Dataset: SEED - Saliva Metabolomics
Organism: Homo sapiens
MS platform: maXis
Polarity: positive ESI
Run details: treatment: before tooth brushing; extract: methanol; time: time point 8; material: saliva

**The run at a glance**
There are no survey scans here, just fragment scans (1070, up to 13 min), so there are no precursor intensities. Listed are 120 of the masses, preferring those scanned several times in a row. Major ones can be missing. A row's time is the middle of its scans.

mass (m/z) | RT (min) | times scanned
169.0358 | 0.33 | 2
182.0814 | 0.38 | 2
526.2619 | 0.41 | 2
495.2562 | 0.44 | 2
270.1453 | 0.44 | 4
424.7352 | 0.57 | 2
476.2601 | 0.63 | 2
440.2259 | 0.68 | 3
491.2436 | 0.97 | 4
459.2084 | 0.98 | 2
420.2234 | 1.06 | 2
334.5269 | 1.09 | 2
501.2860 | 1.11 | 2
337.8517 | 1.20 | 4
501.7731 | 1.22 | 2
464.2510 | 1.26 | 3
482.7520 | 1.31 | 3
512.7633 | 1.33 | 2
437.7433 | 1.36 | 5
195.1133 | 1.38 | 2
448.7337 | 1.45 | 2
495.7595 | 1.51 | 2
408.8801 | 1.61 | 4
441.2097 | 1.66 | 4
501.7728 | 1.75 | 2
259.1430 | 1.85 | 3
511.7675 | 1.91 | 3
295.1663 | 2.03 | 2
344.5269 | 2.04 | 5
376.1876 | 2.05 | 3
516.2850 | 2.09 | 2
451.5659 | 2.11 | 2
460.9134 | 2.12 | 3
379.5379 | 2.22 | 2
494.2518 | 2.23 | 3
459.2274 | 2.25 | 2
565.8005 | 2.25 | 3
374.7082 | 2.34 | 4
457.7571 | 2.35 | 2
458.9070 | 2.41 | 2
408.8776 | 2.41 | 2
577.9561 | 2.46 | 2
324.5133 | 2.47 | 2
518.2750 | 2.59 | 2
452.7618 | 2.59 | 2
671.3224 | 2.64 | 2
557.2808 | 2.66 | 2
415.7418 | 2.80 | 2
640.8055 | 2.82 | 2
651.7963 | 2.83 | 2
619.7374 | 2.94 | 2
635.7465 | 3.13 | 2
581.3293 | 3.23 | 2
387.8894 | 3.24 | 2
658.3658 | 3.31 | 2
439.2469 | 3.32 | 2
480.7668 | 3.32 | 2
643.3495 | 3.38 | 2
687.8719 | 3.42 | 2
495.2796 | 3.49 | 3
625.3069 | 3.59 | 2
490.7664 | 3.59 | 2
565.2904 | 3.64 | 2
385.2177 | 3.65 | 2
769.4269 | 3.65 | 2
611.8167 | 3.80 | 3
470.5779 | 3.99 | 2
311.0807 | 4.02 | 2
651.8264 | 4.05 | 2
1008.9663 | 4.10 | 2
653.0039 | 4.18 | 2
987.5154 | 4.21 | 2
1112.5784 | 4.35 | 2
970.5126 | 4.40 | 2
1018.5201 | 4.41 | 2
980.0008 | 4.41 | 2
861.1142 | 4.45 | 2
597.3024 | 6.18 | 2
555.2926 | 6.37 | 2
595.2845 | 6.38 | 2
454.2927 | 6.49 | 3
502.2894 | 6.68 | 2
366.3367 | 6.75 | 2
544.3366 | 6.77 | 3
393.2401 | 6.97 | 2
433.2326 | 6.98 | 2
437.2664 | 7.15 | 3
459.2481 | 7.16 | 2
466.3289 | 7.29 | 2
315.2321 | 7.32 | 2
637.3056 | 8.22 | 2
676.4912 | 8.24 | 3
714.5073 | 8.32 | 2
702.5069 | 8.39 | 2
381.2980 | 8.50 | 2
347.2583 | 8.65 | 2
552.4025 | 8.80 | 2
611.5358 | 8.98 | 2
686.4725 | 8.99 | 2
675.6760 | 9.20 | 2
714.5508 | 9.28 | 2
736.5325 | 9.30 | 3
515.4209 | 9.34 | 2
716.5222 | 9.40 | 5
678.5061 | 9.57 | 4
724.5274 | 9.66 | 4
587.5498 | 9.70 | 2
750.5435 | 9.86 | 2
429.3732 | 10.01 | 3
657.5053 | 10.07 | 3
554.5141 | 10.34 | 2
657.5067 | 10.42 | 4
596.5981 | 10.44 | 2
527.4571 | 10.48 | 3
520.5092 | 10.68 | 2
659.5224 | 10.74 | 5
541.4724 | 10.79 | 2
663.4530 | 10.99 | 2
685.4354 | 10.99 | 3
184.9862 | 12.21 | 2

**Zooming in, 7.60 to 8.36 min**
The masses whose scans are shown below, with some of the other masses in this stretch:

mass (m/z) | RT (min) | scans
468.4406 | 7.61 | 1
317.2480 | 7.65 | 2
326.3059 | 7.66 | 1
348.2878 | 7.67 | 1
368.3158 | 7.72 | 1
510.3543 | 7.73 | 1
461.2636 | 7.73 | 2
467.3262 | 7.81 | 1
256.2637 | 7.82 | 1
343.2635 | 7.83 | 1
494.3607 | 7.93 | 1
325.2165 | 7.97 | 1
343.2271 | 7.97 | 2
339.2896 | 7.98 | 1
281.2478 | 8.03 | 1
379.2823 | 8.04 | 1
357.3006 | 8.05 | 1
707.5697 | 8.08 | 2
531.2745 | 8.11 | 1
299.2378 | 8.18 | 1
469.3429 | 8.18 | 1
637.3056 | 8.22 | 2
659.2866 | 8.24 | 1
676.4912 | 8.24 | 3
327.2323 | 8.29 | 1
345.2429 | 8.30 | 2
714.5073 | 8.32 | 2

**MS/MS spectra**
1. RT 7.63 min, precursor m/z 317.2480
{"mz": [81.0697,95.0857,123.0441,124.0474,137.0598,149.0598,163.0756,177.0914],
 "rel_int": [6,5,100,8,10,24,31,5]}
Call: Ion formula C21H33O2+; adduct and structure open.

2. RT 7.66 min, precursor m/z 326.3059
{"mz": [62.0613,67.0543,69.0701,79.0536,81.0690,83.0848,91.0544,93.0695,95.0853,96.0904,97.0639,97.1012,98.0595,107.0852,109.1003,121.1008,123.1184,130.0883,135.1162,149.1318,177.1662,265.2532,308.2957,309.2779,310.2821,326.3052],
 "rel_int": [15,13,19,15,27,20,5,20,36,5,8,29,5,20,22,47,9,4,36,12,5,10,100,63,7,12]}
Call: Precursor loses NH3 to 309.2779, H2O to 308.2957. Tentatively the lipid NAE 18:1 (C20H39NO2, [M+H]+).

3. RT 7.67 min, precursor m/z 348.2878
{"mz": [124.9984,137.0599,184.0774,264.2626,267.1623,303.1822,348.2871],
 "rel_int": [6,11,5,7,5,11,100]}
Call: Comes out with scan 2, and together they fit one molecule, C20H39NO2, as [M+H]+ there and [M+Na]+ here. The ion is then C20H39NNaO2+.

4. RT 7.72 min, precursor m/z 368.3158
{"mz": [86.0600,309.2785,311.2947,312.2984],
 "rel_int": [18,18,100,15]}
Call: Assigned ions: 311.2947 C20H39O2+, 309.2785 C20H37O2+. Ion formula probably C22H42NO3+.

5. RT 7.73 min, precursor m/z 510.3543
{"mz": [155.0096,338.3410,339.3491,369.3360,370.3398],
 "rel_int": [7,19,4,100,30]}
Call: LPE 20:0, C25H52NO7P, [M+H]+; lysophosphatidylethanolamine by its class-specific fragments.

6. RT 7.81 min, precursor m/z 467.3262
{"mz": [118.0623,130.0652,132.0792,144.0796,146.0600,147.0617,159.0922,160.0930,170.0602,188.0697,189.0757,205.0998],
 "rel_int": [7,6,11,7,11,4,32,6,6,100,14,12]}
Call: Fragments: 188.0697 C11H10NO2+, 159.0922 C10H11N2+. FA 18:2 amide of tryptophan, C29H42N2O3, [M+H]+ (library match).

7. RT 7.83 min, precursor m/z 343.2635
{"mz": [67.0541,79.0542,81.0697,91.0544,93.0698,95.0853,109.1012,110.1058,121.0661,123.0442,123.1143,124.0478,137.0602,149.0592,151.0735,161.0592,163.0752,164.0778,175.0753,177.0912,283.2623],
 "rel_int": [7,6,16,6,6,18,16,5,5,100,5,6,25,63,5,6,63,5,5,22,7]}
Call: Assigned ions: 163.0752 C10H11O2+, 149.0592 C9H9O2+, 137.0602 C8H9O2+, 123.0442 C7H7O2+. Ion formula C23H35O2+; adduct and structure open.
Possible structures for C23H34O2 [M+H]+ (probability):
- 3-heptadeca-8,11,14-trienylbenzene-1,2-diol, CCC=CCC=CCC=CCCCCCCCc1cccc(O)c1O, p=0.40
- C=CCCCC=CC=CCCCCCCCCc1cc(O)cc(O)c1, p=0.04
- CCC=CCC=CCC=CCCCCCCCc1ccc(O)c(O)c1 (in silico), p=0.04
- not listed, p=0.52

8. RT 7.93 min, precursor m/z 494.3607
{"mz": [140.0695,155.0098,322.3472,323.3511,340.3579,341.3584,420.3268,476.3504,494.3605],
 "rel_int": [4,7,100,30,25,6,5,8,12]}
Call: LPE O-20:1, C25H52NO6P, [M+H]+ (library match). Double-bond position and branching are not determined.

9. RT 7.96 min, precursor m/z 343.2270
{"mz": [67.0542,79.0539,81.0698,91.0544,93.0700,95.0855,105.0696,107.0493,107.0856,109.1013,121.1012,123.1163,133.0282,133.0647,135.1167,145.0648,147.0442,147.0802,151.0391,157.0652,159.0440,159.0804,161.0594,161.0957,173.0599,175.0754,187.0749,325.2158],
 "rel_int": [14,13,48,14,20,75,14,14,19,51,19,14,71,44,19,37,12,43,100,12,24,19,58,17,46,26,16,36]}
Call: Assigned product ions: 161.0594 C10H9O2+, 151.0391 C8H7O3+, 133.0282 C8H5O2+, 95.0855 C7H11+. 2-Hydroxy-6-[(8Z,11Z)-8,11,14-pentadecatrien-1-yl]benzoic acid, C22H30O3, [M+H]+, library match (level 2). SMILES C=CCC=CCC=CCCCCCCCc1cccc(O)c1C(=O)O The spectrum does not place double bonds or branches.

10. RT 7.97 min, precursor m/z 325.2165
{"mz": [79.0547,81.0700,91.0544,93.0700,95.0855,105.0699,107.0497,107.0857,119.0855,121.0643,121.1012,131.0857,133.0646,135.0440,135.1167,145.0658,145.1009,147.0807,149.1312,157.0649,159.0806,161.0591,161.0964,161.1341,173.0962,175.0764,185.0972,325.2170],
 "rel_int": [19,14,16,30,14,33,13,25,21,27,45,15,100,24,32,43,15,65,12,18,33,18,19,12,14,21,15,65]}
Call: Elutes with scan 9, and the two masses fit one molecule, C22H30O3, as [M+H]+ there and [M+H-H2O]+ here. The ion is then C22H29O2+.

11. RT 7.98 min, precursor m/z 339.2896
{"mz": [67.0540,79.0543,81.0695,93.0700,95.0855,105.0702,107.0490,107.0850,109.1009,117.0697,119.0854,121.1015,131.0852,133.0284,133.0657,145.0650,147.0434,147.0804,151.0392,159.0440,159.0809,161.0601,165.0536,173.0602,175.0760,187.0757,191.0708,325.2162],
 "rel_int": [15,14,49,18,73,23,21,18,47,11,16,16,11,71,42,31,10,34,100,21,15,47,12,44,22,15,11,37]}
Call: Fragment formulas: 133.0657 C9H9O+, 109.1009 C8H13+, 95.0855 C7H11+, 81.0695 C6H9+. Ion formula probably C21H39O3+.

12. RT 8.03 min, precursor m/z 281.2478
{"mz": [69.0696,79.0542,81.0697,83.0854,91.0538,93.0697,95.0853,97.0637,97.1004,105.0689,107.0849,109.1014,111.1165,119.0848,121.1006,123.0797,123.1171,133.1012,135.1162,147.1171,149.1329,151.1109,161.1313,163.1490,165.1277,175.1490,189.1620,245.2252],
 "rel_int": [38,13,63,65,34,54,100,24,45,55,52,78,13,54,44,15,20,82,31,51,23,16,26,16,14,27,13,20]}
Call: Ion formula C18H33O2+; adduct and structure open. Class: Fatty Acyls.

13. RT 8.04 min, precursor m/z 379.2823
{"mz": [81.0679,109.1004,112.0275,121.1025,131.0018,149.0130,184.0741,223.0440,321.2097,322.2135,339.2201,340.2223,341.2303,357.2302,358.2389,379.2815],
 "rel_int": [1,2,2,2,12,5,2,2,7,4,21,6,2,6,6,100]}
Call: Ion formula C21H40NaO4+; adduct and structure open. This ion alone may not settle the call.

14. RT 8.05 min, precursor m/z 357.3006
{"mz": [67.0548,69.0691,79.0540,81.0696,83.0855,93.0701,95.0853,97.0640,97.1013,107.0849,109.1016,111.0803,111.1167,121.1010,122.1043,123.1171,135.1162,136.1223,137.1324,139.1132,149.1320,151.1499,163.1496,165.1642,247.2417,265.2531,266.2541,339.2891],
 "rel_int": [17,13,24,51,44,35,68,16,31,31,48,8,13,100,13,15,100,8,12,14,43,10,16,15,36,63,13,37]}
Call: Assigned product ions: 265.2531 C18H33O+, 135.1162 C10H15+, 121.1010 C9H13+, 109.1016 C8H13+, 95.0853 C7H11+, 81.0696 C6H9+. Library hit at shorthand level: MG 18:1 | C21H40O4 | [M+H]+. Belongs to monoacylglycerol.

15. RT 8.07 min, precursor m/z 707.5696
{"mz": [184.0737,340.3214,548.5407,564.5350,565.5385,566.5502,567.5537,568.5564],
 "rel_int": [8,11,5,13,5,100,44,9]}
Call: Assigned ions: 566.5502 C36H72NO3+, 564.5350 C36H70NO3+, 548.5407 C36H70NO2+, 340.3214 C21H42NO2+, 184.0737 C5H15NO4P+. Ion formula C38H80N2O7P+; adduct and structure open. Class: Organic phosphoric acids and derivatives.

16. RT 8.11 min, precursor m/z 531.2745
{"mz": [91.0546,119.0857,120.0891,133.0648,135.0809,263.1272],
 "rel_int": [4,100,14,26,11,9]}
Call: Small ions: 135.0809 C9H11O+, 119.0857 C9H11+.

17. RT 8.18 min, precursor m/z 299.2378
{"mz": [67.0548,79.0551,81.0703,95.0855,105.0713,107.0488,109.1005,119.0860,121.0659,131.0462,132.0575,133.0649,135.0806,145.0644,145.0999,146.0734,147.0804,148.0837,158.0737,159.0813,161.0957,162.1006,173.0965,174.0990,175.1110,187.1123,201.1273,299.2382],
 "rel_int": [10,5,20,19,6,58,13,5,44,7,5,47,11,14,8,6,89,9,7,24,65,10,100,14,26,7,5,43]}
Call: Assigned product ions: 173.0965 C12H13O+, 161.0957 C11H13O+, 147.0804 C10H11O+. C21H31O+; most likely C21H30O as [M+H]+. No structure assigned.
Possible structures for C21H30O [M+H]+ (probability):
- CC1(C)CCCC2(C)C1CCC1(C)c3ccc(O)cc3CC12, p=0.04
- CCC1CCC2C3C(C)Cc4cc(O)ccc4C3CCC12C, p=0.03
- CC(C)=CCCC(C)=CCCC1(C)CCc2ccccc2O1, p=0.03
- not listed, p=0.90

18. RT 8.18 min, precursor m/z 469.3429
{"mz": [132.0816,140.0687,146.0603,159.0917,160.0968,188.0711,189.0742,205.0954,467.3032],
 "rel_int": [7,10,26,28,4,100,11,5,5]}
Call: Fragments: 188.0711 C11H10NO2+, 159.0917 C10H11N2+, 146.0603 C9H8NO+, 132.0816 C9H10N+. C29H45N2O3+; most likely C29H44N2O3 as [M+H]+. No structure assigned.

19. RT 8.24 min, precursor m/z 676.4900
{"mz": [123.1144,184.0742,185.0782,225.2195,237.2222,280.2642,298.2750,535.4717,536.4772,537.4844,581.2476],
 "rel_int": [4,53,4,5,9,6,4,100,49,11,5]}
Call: Ion formula C36H71NO8P+; adduct and structure open.

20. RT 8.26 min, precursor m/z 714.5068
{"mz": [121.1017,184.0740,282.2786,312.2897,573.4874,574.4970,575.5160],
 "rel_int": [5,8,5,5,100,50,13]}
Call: Assigned product ions: 574.4970 C33H69NO4P+, 573.4874 C37H65O4+. Ion formula C39H73NO8P+; adduct and structure open. Class: Glycerophospholipids.

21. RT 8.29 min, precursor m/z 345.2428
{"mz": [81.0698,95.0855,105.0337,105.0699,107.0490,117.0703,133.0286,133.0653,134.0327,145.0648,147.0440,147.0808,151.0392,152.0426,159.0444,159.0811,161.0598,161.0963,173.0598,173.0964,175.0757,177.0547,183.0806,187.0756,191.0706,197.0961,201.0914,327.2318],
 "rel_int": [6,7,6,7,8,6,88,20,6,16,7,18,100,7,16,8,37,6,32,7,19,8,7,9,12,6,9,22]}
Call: Fragment formulas: 173.0598 C11H9O2+, 161.0598 C10H9O2+, 151.0392 C8H7O3+, 133.0286 C8H5O2+. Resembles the [M+H]+ spectrum of 2-Hydroxy-6-[(8Z,11Z)-8,11,14-pentadecatrien-1-yl]benzoic acid (C=CCC=CCC=CCCCCCCCc1cccc(O)c1C(=O)O, m/z 343.2268); the precursor differs by +H2. (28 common, 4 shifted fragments) So [M+H]+ of C22H32O3. The scaffold is a hypothesis.

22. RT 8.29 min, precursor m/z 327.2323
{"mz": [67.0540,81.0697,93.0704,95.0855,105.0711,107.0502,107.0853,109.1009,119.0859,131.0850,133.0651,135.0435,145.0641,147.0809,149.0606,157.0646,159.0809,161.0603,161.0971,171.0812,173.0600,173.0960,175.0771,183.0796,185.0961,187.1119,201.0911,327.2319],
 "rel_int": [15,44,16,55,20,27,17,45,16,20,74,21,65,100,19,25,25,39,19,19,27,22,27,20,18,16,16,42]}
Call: Elutes with scan 21, and the two masses fit one molecule, C22H32O3, as [M+H]+ there and [M+H-H2O]+ here. So this ion is probably C22H31O2+.

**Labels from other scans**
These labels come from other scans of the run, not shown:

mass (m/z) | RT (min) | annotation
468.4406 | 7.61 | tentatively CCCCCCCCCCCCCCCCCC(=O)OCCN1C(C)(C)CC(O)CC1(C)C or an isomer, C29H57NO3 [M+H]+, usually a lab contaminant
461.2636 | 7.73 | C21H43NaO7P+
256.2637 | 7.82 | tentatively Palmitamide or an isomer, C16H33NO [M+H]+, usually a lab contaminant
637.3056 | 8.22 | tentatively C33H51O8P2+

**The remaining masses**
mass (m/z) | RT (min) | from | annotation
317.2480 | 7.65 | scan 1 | C21H33O2+
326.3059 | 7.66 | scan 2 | tentatively NAE 18:1, C20H39NO2 [M+H]+
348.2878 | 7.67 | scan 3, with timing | probably [M+Na]+ of the molecule that gives 326.3059 (tentatively NAE 18:1)
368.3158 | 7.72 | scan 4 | tentatively C22H42NO3+
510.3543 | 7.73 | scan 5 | LPE 20:0, C25H52NO7P [M+H]+
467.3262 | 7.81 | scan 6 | putatively FA 18:2 amide of tryptophan, C29H42N2O3 [M+H]+
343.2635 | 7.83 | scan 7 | C23H35O2+
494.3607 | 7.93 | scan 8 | putatively LPE O-20:1, C25H52NO6P [M+H]+
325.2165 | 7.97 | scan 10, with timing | probably [M+H-H2O]+ of the molecule that gives 343.2271 (C22H30O3)
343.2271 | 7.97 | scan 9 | putatively 2-Hydroxy-6-[(8Z,11Z)-8,11,14-pentadecatrien-1-yl]benzoic acid or an isomer, C22H30O3 [M+H]+
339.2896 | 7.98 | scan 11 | tentatively C21H39O3+
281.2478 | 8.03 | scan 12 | C18H33O2+
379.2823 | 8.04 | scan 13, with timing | probably [M+Na]+ of the molecule that gives 357.3006 (putatively MG 18:1)
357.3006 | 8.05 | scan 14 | putatively MG 18:1, C21H40O4 [M+H]+
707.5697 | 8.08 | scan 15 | C38H80N2O7P+
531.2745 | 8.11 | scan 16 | unknown
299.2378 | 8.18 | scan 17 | probably C21H30O [M+H]+
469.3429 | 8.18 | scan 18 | probably C29H44N2O3 [M+H]+
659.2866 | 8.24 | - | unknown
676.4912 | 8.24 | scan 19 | C36H71NO8P+
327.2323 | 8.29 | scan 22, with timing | probably [M+H-H2O]+ of the molecule that gives 345.2429 (C22H32O3)
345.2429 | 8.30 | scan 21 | probably C22H32O3 [M+H]+
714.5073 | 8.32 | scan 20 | C39H73NO8P+

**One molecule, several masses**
- At 7.66 min, 2 masses probably come from one molecule, tentatively NAE 18:1 (C20H39NO2): 326.3059 [M+H]+ and 348.2878 [M+Na]+.
- At 7.97 min, 2 masses probably come from one molecule, putatively 2-Hydroxy-6-[(8Z,11Z)-8,11,14-pentadecatrien-1-yl]benzoic acid or an isomer (C22H30O3): 343.2271 [M+H]+ and 325.2165 [M+H-H2O]+.
- At 8.05 min, 2 masses probably come from one molecule, putatively MG 18:1 (C21H40O4): 357.3006 [M+H]+ and 379.2823 [M+Na]+.
- At 8.30 min, 2 masses probably come from one molecule, C22H32O3: 345.2429 [M+H]+ and 327.2323 [M+H-H2O]+.